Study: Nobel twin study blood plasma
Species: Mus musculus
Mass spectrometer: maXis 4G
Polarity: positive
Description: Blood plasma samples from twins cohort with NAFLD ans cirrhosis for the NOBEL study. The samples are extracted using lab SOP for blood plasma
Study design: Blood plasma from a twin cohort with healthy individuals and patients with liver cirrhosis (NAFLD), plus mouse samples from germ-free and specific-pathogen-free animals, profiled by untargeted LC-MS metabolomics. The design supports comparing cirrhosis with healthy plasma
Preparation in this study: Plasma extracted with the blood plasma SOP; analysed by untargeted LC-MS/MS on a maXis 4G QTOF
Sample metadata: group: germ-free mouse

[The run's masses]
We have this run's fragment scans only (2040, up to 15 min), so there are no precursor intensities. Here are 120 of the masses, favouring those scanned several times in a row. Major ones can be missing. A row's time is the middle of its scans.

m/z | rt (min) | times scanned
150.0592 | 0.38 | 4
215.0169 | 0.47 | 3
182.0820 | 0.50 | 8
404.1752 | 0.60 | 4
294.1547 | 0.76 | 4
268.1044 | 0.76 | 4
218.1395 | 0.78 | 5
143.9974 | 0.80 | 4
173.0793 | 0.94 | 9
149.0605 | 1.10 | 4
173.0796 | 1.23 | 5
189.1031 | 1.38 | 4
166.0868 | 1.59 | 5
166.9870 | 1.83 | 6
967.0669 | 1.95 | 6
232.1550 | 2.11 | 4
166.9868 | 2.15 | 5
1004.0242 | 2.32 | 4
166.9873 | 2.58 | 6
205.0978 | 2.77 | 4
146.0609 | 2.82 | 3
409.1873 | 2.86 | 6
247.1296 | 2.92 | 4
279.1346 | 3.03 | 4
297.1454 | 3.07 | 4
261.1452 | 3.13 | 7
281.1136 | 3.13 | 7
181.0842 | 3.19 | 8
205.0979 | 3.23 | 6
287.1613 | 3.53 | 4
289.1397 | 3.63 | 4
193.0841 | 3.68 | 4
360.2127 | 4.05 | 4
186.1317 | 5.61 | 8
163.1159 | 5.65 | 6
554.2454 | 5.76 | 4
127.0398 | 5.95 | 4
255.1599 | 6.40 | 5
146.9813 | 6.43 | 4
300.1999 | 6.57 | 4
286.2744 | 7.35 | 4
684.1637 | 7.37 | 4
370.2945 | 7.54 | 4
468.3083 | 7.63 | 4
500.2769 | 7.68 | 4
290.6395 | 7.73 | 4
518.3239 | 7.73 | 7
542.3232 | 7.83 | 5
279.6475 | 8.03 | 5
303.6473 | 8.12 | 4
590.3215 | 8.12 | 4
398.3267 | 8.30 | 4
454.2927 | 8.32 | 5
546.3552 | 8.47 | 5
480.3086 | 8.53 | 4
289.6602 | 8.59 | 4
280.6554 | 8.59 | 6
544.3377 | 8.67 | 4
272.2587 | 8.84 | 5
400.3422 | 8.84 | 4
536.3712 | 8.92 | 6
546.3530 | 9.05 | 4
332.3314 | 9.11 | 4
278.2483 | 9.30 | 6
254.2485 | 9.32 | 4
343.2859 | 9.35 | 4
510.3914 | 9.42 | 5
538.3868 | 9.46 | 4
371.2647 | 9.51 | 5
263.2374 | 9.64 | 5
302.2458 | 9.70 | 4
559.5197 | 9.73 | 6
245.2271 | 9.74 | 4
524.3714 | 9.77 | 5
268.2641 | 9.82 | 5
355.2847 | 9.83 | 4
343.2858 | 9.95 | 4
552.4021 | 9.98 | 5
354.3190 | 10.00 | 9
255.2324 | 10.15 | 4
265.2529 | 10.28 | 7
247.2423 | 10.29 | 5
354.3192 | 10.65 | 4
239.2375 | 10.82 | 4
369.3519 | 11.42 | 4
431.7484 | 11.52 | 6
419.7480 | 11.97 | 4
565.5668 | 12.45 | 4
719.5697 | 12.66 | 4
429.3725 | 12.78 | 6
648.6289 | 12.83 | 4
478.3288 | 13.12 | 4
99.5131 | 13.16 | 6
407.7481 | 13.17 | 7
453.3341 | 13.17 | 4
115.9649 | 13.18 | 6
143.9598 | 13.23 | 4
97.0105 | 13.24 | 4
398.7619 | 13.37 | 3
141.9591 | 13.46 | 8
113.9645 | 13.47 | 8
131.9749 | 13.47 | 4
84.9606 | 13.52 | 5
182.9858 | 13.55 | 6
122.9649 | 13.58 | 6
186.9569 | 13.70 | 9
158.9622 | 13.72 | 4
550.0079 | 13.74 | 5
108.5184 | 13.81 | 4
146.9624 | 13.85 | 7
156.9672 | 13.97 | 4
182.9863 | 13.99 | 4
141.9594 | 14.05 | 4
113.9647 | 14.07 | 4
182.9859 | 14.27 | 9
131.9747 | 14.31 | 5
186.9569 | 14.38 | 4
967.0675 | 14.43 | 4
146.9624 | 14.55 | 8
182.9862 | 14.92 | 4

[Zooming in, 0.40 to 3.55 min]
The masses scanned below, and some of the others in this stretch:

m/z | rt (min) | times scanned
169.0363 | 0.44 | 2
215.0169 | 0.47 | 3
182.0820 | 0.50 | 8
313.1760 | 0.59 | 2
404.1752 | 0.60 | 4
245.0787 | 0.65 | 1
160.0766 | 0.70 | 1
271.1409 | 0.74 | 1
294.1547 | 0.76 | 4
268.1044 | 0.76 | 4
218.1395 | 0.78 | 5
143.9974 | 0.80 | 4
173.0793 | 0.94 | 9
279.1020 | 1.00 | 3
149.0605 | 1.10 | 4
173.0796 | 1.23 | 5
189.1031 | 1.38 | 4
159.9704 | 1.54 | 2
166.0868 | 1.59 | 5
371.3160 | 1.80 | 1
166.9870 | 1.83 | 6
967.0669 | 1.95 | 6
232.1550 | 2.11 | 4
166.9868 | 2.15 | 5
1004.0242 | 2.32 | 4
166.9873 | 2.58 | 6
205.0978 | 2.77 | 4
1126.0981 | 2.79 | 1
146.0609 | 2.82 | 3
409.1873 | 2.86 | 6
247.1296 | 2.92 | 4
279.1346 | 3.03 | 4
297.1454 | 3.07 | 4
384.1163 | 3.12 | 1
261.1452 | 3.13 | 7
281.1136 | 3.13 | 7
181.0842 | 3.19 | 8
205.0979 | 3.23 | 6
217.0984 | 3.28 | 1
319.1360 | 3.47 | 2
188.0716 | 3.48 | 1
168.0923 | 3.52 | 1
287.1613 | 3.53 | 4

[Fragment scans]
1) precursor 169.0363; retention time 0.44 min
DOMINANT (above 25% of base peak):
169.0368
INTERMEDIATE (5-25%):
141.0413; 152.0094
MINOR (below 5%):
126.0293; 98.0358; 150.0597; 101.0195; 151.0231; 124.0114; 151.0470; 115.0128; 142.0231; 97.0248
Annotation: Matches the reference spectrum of Uric acid. Formula C5H4N4O3, ion [M+H]+, structure O=c1[nH]c(=O)c2[nH]c(=O)[nH]c2[nH]1.
Peak formulas, by exact mass: 98.0358 = C3H4N3O+ (C2HNO2 lost) | 141.0413 = C4H5N4O2+ (CO lost) | 169.0368 = C5H5N4O3+ (precursor)

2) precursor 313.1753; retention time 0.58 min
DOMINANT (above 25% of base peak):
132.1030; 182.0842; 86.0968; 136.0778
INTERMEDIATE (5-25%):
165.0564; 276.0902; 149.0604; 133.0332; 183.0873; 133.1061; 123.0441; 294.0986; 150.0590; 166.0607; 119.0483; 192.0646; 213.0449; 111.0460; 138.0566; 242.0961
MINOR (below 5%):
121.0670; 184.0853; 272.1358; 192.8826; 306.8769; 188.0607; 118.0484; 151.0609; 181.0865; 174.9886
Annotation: By mass alone: 132.1030 C6H14NO2+, 86.0968 C5H12N+. Candidate ion formulas, none certain: C15H25N2O5+ 0.19. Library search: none.

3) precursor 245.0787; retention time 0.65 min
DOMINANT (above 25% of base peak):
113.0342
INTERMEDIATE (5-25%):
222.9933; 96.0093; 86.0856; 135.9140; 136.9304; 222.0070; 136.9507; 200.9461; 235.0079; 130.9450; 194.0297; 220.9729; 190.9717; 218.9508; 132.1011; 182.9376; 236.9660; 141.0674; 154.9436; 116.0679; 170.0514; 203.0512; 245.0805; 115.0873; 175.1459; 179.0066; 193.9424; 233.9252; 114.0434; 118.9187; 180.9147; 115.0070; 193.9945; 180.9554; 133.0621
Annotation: Ion formula probably C12H14NaO4+. Another ion of the same compound would help confirm this. Some main peaks are unassigned, so the spectrum may be mixed.

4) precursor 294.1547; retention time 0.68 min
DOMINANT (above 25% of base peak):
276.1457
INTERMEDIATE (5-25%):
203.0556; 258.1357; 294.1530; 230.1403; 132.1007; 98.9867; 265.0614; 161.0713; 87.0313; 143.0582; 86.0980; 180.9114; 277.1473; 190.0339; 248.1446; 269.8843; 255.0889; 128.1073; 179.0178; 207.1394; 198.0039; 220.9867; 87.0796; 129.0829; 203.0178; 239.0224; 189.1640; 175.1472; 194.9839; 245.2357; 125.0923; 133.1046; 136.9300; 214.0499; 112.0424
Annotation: Ion formula C12H24NO7+; adduct and structure open.
Peak formulas, by exact mass: 86.0980 = C5H12N+ | 128.1073 = C7H14NO+ (C5H10O6 lost) | 230.1403 = C11H20NO4+ (CH2O2 + H2O lost) | 258.1357 = C12H20NO5+ (2 H2O lost) | 276.1457 = C12H22NO6+ (H2O lost)

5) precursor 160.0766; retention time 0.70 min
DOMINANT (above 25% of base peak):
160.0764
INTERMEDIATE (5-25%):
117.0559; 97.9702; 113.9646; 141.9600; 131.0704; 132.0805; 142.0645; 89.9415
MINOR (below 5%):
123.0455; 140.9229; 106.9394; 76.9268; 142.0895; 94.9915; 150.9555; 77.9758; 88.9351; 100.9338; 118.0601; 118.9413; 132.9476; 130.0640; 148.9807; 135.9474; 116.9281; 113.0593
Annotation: No confident formula. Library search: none.

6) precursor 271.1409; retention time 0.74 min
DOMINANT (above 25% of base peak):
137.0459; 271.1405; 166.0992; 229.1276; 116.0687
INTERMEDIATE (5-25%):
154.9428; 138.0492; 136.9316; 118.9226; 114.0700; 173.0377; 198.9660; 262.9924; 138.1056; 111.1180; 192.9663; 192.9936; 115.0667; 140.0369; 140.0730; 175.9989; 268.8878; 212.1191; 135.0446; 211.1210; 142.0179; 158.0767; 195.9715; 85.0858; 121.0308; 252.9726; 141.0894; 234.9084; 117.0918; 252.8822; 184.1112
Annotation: By mass alone: 117.0918 C6H13O2+, 111.1180 C8H15+. No confident formula. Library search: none.

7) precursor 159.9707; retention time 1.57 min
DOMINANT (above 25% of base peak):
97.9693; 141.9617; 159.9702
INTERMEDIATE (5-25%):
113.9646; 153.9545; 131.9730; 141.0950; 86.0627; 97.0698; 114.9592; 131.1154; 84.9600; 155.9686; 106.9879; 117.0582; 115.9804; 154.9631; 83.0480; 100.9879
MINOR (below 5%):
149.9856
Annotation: Ion formula probably C4H2NO4S+. This scan alone may not settle the call.

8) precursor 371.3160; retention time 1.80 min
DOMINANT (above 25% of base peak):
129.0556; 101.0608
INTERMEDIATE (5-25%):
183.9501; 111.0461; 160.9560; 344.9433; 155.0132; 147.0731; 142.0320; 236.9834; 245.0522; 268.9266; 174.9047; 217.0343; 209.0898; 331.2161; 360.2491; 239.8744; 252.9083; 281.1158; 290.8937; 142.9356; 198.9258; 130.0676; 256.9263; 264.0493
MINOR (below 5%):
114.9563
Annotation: Ion formula C22H43O4+; adduct and structure open.
Peak formulas, by exact mass: 101.0608 = C5H9O2+ | 129.0556 = C6H9O3+

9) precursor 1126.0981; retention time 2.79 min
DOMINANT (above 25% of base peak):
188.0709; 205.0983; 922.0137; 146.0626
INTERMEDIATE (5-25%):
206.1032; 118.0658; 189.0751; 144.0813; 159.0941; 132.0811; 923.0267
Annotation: By mass alone: 144.0813 C10H10N+, 132.0811 C9H10N+, 118.0658 C8H8N+. No confident formula. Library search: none.

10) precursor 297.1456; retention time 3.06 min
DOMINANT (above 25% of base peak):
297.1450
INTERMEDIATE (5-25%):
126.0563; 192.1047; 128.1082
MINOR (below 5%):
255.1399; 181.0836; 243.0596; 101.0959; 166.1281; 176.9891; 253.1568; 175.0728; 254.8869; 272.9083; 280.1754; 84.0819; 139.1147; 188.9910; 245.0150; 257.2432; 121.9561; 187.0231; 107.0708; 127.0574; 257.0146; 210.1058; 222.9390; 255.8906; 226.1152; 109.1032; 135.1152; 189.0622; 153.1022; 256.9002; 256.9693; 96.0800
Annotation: Mass differences fit CO2 to 253.1568. By mass alone: 128.1082 C7H14NO+, 126.0563 C6H8NO2+, 107.0708 C4H11O3+, 84.0819 C5H10N+. No confident formula. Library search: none.

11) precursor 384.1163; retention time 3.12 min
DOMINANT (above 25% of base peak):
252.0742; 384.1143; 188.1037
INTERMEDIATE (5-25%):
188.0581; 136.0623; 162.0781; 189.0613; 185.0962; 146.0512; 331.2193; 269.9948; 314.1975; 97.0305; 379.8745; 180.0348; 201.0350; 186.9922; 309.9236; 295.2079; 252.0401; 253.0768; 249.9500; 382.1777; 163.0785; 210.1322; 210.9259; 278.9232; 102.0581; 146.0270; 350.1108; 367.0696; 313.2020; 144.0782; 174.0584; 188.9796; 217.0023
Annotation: No confident formula. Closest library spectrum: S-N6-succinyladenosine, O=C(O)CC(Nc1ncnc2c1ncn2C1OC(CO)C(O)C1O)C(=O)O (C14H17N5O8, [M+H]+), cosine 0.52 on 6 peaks; too weak to name it.

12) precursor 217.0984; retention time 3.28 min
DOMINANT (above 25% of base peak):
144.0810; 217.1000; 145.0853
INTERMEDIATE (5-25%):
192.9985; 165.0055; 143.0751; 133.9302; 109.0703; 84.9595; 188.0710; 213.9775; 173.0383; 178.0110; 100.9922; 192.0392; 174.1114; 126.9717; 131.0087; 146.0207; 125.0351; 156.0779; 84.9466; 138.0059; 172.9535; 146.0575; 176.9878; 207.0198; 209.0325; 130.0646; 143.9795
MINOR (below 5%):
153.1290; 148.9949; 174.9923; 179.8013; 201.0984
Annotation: By mass alone: 144.0810 C10H10N+, 125.0351 C5H5N2O2+. No confident formula. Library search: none.

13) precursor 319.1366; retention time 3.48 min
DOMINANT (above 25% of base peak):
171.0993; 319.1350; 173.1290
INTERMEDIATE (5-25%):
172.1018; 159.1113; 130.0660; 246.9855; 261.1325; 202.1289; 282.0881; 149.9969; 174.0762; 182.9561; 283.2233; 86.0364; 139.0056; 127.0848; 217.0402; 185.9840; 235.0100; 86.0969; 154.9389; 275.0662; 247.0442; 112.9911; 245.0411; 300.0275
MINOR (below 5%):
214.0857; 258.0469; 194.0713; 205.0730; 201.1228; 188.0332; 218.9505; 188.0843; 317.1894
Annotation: By mass alone: 130.0660 C9H8N+, 86.0969 C5H12N+. No confident formula. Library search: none.

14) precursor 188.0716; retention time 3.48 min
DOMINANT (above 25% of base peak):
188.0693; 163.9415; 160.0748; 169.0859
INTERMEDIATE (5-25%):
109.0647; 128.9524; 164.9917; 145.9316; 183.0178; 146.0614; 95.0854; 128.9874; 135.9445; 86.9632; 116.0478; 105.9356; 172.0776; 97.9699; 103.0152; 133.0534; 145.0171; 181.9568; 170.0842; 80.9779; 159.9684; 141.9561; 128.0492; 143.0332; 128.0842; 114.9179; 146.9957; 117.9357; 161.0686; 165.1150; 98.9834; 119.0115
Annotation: Mass differences fit C2H2O to 146.0614. No confident formula. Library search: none.

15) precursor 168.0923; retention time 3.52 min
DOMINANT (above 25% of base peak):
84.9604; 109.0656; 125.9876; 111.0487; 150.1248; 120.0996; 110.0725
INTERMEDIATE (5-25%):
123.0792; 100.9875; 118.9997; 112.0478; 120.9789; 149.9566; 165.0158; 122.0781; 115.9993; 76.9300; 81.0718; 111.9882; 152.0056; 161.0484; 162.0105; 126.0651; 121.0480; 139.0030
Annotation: No confident formula. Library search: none.

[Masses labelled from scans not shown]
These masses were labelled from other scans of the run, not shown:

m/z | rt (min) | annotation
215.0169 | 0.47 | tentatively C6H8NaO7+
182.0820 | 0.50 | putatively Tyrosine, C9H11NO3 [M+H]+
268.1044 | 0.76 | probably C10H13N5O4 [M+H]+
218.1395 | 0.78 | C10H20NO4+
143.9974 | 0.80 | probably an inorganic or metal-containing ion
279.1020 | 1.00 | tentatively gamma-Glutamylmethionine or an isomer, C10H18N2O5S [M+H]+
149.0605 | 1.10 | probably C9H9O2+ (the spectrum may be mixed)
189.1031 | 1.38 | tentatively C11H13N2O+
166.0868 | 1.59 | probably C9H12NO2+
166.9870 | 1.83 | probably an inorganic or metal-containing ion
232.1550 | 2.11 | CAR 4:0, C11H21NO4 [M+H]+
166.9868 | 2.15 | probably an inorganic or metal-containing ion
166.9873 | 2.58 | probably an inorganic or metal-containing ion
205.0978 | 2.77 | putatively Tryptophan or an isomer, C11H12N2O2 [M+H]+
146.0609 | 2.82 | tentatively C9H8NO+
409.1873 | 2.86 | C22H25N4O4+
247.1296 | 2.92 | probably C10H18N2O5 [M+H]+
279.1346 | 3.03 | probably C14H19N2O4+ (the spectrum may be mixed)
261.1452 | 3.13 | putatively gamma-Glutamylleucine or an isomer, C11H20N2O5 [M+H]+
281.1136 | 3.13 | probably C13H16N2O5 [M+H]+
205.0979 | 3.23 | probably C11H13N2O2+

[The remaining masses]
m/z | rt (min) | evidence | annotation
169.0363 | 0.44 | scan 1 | putatively Uric acid, C5H4N4O3 [M+H]+
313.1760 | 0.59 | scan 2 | not assigned
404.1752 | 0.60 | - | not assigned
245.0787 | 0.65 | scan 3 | tentatively C12H14NaO4+ (the spectrum may be mixed)
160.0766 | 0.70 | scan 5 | not assigned
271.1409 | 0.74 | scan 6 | not assigned
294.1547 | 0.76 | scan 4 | C12H24NO7+
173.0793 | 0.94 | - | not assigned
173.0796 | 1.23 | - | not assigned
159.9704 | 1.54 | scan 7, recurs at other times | tentatively C4H2NO4S+ (perhaps background, or a peak's tail)
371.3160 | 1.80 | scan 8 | C22H43O4+
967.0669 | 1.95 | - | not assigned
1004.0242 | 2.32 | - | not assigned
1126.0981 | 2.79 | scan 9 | not assigned
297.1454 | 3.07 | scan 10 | not assigned
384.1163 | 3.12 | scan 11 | not assigned
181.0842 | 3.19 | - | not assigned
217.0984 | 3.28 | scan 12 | not assigned
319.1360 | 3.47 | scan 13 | not assigned
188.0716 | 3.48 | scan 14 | not assigned
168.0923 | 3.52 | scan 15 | not assigned
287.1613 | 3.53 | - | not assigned